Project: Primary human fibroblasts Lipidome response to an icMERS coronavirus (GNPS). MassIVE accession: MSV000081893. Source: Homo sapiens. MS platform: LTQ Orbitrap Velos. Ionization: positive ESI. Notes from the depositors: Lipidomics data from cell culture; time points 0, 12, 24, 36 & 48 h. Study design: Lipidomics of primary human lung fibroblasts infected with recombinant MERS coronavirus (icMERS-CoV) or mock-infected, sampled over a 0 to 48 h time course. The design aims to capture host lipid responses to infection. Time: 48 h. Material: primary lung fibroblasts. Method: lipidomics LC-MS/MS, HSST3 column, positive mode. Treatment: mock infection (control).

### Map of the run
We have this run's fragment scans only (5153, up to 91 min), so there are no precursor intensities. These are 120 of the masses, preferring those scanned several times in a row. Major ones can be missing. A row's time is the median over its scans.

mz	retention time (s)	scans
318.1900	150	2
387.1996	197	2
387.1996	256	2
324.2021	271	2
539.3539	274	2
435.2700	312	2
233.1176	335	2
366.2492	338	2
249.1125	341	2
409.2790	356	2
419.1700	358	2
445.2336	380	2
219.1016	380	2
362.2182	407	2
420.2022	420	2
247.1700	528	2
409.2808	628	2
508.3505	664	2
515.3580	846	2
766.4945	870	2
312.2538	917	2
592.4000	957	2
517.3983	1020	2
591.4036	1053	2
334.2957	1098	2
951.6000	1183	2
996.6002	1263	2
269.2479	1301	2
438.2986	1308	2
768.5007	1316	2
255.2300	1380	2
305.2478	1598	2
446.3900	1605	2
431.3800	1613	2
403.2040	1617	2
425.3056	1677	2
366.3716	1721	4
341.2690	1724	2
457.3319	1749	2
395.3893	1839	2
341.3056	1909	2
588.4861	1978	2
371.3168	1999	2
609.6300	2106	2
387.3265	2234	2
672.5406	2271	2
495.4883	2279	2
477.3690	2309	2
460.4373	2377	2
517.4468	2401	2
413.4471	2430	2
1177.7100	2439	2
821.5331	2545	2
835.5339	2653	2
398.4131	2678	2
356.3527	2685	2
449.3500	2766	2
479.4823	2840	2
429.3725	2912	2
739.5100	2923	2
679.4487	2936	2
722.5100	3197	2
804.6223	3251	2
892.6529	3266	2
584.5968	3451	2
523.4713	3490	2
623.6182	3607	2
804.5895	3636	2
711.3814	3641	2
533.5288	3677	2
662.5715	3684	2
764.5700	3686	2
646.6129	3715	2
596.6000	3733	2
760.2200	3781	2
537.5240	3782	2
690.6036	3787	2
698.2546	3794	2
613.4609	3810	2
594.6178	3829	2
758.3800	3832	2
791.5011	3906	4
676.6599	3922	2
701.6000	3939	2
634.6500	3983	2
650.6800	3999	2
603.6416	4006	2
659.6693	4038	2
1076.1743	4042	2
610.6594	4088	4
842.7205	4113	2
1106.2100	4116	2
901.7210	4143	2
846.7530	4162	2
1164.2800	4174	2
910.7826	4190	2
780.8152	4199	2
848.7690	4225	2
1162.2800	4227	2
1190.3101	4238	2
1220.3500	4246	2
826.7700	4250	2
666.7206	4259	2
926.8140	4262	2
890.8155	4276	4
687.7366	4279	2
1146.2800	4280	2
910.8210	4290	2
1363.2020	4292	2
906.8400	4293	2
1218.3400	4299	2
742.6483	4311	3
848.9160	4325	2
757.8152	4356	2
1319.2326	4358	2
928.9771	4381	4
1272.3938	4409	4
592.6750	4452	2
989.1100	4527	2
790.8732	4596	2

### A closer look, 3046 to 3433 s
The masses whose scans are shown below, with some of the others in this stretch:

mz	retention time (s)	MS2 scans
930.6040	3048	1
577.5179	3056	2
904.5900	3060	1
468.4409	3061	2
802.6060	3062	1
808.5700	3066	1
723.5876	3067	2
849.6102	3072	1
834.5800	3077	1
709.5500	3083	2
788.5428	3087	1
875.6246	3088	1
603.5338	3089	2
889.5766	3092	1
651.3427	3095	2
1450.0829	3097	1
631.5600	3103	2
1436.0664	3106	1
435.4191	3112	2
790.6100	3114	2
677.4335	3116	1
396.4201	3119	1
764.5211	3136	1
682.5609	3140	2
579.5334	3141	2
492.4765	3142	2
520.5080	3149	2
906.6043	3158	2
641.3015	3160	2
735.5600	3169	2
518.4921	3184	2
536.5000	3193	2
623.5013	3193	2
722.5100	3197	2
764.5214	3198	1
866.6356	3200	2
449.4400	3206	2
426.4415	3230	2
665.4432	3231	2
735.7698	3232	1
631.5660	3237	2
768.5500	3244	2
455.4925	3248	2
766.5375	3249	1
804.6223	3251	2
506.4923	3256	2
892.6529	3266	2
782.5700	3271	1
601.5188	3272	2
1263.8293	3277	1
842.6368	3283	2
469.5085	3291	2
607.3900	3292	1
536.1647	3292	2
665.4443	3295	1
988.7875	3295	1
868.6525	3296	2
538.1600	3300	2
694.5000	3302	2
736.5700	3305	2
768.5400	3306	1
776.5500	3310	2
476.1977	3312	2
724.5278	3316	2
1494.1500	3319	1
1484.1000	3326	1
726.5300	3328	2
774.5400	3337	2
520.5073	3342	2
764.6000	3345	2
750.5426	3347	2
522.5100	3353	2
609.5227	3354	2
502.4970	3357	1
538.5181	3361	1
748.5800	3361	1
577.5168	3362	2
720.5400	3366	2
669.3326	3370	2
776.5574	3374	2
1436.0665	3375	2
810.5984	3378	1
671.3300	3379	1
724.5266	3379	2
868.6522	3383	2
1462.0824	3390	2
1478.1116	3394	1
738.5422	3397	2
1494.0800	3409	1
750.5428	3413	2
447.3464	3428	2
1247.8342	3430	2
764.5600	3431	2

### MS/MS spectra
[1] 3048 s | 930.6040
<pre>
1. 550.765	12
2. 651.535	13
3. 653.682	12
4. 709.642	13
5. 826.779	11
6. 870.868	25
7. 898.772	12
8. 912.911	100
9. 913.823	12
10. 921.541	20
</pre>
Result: Tentative composition C49H89NO13P+. Some main peaks are unassigned, so the spectrum may be mixed.

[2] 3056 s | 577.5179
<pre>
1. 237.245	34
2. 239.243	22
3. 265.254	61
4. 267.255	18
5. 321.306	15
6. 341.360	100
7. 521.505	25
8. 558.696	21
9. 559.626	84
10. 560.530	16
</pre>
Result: Tentative composition C37H69O4+.

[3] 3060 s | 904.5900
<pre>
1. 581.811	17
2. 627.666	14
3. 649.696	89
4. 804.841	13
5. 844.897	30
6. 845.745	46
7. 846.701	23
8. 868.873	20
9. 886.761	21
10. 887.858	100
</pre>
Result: Tentative composition C47H87NO13P+. Some main peaks are unassigned, so the spectrum may be mixed.

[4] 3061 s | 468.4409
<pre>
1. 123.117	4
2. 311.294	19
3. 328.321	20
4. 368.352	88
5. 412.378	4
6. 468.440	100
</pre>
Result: Tentative composition C29H58NO3+.
Chance of each structure for C29H57NO3 [M+H]+: CCCCCCCCCCCCCCCCCC(=O)OCCN1C(C)(C)CC(O)CC1(C)C 0.46; not listed 0.54
Annotated peaks: m/z 468.440 C29H58NO3+ (precursor); m/z 412.378 C25H50NO3+ loss of C4H8; m/z 368.352 C23H46NO2+; m/z 328.321 C20H42NO2+; m/z 311.294 C20H39O2+; m/z 123.117 C9H15+

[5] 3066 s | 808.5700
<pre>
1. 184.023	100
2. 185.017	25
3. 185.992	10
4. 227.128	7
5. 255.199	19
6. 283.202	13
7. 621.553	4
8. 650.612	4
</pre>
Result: Ion C42H83NO11P+, likely [M+H]+ of C42H82NO11P; structure open. Likely class: Glycerophospholipids. A better scan would help confirm this.
Annotated peaks: m/z 650.612 C41H80NO4+; m/z 283.202 C13H32O4P+; m/z 255.199 C18H25N+•; m/z 227.128 C12H19O4+; m/z 184.023 C7H6NO5+

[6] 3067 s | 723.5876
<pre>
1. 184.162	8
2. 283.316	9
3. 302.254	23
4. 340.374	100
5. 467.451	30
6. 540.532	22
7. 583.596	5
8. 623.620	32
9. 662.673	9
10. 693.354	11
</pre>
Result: Tentative composition C42H79N2O7+. A better scan would help confirm this. Some main peaks are unassigned, so the spectrum may be mixed.

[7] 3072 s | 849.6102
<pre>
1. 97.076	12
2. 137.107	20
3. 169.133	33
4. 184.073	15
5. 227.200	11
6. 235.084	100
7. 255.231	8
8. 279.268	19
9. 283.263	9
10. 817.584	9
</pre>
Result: Small ions: 137.107 C8H13N2+, 97.076 C5H9N2+. Formula: undetermined. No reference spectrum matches.

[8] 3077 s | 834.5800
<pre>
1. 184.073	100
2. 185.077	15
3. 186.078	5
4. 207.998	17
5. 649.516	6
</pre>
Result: Probably PC 36:2;O3, C44H84NO11P, as [M+H]+.
Annotated peaks: m/z 184.073 C5H15NO4P+

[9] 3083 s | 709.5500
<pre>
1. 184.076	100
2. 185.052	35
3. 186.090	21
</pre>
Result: A weak lead: PC 29:0, C37H74NO8P, [M+NH4]+. A better scan would help confirm this.
Annotated peaks: m/z 184.076 C12H10NO+

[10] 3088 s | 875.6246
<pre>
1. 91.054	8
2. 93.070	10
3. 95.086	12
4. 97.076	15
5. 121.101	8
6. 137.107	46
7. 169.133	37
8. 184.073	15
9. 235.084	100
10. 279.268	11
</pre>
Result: Small ions: 137.107 C8H13N2+, 121.101 C9H13+, 97.076 C5H9N2+, 95.086 C7H11+, 93.070 C7H9+, 91.054 C7H7+. Formula: undetermined. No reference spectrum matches.

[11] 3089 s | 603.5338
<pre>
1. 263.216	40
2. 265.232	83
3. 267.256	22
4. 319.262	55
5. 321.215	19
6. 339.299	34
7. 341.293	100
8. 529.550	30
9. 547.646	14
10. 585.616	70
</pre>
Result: Tentative composition C39H71O4+.

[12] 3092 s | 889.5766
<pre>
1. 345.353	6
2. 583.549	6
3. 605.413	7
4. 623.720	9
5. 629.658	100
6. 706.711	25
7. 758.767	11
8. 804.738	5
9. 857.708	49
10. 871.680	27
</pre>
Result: Tentative composition C47H86O13P+. A better scan would help confirm this. Some main peaks are unassigned, so the spectrum may be mixed.

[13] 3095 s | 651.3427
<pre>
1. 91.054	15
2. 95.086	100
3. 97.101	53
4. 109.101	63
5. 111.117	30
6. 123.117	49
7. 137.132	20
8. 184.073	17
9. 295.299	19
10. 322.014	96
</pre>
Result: Small ions: 137.132 C10H17+, 123.117 C9H15+, 111.117 C8H15+, 109.101 C8H13+, 97.101 C7H13+, 95.086 C7H11+, 91.054 C7H7+. Formula: undetermined. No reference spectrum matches.

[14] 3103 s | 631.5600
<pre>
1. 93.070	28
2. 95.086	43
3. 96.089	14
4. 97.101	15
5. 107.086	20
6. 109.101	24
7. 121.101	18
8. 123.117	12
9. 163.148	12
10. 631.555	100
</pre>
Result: Small ions: 163.148 C12H19+, 123.117 C9H15+, 121.101 C9H13+, 109.101 C8H13+, 107.086 C8H11+, 97.101 C7H13+, 95.086 C7H11+, 93.070 C7H9+. Formula: undetermined. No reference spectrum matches.

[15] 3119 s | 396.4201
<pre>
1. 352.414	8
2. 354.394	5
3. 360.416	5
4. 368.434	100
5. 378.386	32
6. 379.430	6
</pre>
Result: Tentative composition C26H54NO+. A better scan would help confirm this.

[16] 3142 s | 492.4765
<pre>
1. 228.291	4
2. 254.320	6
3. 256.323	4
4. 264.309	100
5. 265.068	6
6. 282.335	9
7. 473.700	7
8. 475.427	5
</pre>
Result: The ion is C32H62NO2+. A better scan would help confirm this. Some main peaks are unassigned, so the spectrum may be mixed.

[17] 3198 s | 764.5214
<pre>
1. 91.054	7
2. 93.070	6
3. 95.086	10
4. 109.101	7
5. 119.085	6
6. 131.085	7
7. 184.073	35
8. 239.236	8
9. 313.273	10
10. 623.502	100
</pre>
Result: The ion is C43H75NO8P+.

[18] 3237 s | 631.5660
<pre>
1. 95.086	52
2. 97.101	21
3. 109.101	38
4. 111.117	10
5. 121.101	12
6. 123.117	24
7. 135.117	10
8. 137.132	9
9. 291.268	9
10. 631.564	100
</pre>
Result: Tentative composition C41H75O4+.
Annotated peaks: m/z 631.564 C41H75O4+ (precursor); m/z 291.268 C20H35O+; m/z 137.132 C10H17+; m/z 135.117 C10H15+; m/z 123.117 C9H15+; m/z 121.101 C9H13+; m/z 111.117 C8H15+; m/z 109.101 C8H13+; m/z 97.101 C7H13+; m/z 95.086 C7H11+

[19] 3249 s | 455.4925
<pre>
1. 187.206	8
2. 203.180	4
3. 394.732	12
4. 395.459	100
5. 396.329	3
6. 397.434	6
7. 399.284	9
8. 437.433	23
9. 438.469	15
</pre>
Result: Losses from the precursor: NH3 to 438.469. Formula candidates: C29H63N2O+ 0.77. The first would be C29H62N2O as [M+H]+. Assuming C29H63N2O+: assigned ions: 438.469 C29H60NO+, 395.459 C28H59+, 187.206 C12H27O+. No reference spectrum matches.

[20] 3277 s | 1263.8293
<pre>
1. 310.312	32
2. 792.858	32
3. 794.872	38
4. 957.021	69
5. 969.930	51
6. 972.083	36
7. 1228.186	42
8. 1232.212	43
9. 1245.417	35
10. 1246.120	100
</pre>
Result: Tentative composition C65H119N2O21+. Some main peaks are unassigned, so the spectrum may be mixed.

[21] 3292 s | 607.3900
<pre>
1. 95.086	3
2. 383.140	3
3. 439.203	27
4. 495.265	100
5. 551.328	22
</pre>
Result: Ion C38H56O4P+, likely [M+H]+ of C38H55O4P; structure open. Likely class: Organic phosphoric acids and derivatives.
Chance of each structure for C38H55O4P [M+H]+: CC(C)(C)c1ccc(OP(=O)(Oc2ccc(C(C)(C)C)cc2C(C)(C)C)Oc2ccc(C(C)(C)C)cc2C(C)(C)C)cc1 (in silico) 0.16; (2-tert-butylphenyl) bis(2,4-ditert-butylphenyl) phosphate, CC(C)(C)c1ccc(OP(=O)(Oc2ccccc2C(C)(C)C)Oc2ccc(C(C)(C)C)cc2C(C)(C)C)c(C(C)(C)C)c1 0.04; not listed 0.80
Annotated peaks: m/z 551.328 C34H48O4P+ loss of C4H8; m/z 495.265 C30H40O4P+; m/z 439.203 C26H32O4P+

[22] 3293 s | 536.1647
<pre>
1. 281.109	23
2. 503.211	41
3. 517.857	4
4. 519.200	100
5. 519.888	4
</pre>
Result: Reads as siloxane background ion. A better scan would help confirm this.

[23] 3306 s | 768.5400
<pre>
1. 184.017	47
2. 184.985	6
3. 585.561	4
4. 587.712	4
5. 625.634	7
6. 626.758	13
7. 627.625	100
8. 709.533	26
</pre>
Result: Tentative composition C46H74NO8+. Some main peaks are unassigned, so the spectrum may be mixed.

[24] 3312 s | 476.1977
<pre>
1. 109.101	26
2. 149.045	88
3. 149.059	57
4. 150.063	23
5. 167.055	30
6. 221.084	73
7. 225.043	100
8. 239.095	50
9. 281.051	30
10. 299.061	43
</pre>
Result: Small ions: 109.101 C8H13+. Formula: undetermined. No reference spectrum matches.

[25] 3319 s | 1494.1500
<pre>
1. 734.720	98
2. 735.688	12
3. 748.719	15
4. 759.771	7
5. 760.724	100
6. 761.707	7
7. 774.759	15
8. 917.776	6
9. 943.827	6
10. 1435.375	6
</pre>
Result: Tentative composition C80H164N2NaO16P2+. This ion alone may not settle the call. Some main peaks are unassigned, so the spectrum may be mixed.

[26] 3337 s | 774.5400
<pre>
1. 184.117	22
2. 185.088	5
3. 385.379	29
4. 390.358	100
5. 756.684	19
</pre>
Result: The ion is C45H77NO7P+. Likely class: Glycerophospholipids. A better scan would help confirm this.
Annotated peaks: m/z 390.358 C22H48NO4+

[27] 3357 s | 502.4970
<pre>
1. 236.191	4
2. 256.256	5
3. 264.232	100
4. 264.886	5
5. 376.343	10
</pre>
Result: Tentative composition C34H64NO+.
Annotated peaks: m/z 264.232 C17H30NO+

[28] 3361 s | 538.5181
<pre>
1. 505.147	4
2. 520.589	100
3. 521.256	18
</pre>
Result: Tentative composition C34H68NO3+. Some main peaks are unassigned, so the spectrum may be mixed.

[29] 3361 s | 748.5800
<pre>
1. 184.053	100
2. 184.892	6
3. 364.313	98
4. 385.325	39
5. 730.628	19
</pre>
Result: Formula candidates: C41H83NO8P+ 0.32. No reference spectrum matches.

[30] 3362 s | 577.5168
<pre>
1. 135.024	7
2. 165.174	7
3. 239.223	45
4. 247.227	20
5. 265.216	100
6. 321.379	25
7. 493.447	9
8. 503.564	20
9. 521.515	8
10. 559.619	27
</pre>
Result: Ion C37H69O4+, likely [M+H-H2O]+ of C37H70O5; structure open. Likely class: Glycerolipids. A better scan would help confirm this.
Annotated peaks: m/z 265.216 C17H29O2+; m/z 247.227 C14H31O3+

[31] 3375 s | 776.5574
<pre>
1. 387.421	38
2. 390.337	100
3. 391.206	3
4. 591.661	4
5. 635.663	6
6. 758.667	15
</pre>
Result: The ion is C45H79NO7P+. Likely class: Glycerophospholipids. A better scan would help confirm this.
Annotated peaks: m/z 390.337 C25H44NO2+

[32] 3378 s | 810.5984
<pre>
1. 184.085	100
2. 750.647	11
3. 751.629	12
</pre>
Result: Tentative composition C46H85NO8P+. A better scan would help confirm this.

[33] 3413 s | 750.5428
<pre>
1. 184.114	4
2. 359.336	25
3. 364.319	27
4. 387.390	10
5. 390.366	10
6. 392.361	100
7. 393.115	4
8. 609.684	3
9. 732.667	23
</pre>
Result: The ion is C43H77NO7P+. A better scan would help confirm this. Some main peaks are unassigned, so the spectrum may be mixed.

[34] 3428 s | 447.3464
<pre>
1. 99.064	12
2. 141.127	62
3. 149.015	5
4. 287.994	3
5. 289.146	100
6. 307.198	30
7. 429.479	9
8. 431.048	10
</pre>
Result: Tentative composition C28H47O4+. Some main peaks are unassigned, so the spectrum may be mixed.

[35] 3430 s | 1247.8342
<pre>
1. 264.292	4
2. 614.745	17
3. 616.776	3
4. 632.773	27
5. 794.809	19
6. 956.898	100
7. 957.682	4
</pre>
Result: Ion C65H119N2O20+, likely [M+H-H2O]+ of C65H120N2O21; structure open. Likely class: Sphingolipids. A better scan would help confirm this.
Chance of each structure for C65H120N2O21 [M+H-H2O]+: GM3 d18:1/24:0, CCCCCCCCCCCCCC=CC(O)C(COC1OC(CO)C(OC2OC(CO)C(O)C(OC3(C(=O)O)CC(O)C(NC(C)=O)C(C(O)C(O)CO)O3)C2O)C(O)C1O)NC(=O)CCCCCCCCCCCCCCCCCCCCCCC 0.43; not listed 0.57
Annotated peaks: m/z 794.809 C55H104NO+

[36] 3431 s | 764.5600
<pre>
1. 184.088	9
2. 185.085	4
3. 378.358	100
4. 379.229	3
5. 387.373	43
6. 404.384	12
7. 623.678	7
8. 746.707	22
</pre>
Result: The ion is C44H79NO7P+. A better scan would help confirm this. Some main peaks are unassigned, so the spectrum may be mixed.

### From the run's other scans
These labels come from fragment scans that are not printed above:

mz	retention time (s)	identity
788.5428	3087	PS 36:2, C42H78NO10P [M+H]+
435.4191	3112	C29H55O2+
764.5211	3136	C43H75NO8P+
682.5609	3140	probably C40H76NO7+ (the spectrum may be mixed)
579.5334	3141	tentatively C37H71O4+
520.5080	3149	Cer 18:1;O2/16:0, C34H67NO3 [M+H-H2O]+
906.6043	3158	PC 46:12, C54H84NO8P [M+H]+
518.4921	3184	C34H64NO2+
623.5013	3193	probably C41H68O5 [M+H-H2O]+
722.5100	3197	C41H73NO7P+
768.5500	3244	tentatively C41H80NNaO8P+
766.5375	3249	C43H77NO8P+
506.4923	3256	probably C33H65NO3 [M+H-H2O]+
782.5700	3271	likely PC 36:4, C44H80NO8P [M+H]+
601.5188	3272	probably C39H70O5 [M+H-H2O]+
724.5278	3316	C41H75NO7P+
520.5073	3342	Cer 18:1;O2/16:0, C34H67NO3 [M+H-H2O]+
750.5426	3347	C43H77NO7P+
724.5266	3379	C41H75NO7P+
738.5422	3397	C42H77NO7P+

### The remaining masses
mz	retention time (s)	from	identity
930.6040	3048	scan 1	tentatively C49H89NO13P+ (the spectrum may be mixed)
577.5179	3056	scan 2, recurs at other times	tentatively C37H69O4+ (perhaps background, or a peak's tail)
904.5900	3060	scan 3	tentatively C47H87NO13P+ (the spectrum may be mixed)
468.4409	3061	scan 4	tentatively C29H58NO3+
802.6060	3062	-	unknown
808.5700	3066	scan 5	probably C42H82NO11P [M+H]+
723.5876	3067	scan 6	tentatively C42H79N2O7+ (the spectrum may be mixed)
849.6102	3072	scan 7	unknown
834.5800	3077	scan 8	likely PC 36:2;O3, C44H84NO11P [M+H]+
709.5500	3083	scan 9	tentatively PC 29:0, C37H74NO8P [M+NH4]+
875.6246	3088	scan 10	unknown
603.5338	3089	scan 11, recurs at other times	tentatively C39H71O4+ (perhaps background, or a peak's tail)
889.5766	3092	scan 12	tentatively C47H86O13P+ (the spectrum may be mixed)
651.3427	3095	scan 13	unknown
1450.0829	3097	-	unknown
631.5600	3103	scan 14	unknown
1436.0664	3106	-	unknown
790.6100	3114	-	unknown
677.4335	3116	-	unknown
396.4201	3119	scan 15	tentatively C26H54NO+
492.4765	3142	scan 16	probably C32H62NO2+ (the spectrum may be mixed)
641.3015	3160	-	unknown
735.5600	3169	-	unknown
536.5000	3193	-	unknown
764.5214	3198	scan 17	probably C43H75NO8P+
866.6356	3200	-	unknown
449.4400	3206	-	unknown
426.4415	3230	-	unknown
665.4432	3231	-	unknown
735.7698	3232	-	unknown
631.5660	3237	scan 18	tentatively C41H75O4+
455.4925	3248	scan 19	unknown
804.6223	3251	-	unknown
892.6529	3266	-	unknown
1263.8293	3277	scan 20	tentatively C65H119N2O21+ (the spectrum may be mixed)
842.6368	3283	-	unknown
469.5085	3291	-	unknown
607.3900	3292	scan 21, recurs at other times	probably C38H55O4P [M+H]+ (perhaps background, or a peak's tail)
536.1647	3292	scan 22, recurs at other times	probably a siloxane background ion (perhaps background, or a peak's tail)
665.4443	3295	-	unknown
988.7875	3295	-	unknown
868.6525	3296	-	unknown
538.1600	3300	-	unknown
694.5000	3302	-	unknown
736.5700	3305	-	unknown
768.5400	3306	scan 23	tentatively C46H74NO8+ (the spectrum may be mixed)
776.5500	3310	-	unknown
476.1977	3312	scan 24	unknown
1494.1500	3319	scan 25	tentatively C80H164N2NaO16P2+ (the spectrum may be mixed)
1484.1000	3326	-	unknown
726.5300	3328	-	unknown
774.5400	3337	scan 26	probably C45H77NO7P+
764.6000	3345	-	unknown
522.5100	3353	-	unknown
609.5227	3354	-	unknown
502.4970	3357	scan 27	tentatively C34H64NO+
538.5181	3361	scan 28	tentatively C34H68NO3+ (the spectrum may be mixed)
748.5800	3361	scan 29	unknown
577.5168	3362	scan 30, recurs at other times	probably C37H70O5 [M+H-H2O]+ (perhaps background, or a peak's tail)
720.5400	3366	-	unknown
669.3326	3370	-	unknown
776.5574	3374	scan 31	probably C45H79NO7P+
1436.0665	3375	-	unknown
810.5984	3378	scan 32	tentatively C46H85NO8P+
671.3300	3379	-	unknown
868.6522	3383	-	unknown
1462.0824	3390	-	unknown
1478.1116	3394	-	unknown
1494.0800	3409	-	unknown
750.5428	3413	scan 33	probably C43H77NO7P+ (the spectrum may be mixed)
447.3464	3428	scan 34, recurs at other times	tentatively C28H47O4+ (the spectrum may be mixed) (perhaps background, or a peak's tail)
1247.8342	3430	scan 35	probably C65H120N2O21 [M+H-H2O]+
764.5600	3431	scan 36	probably C44H79NO7P+ (the spectrum may be mixed)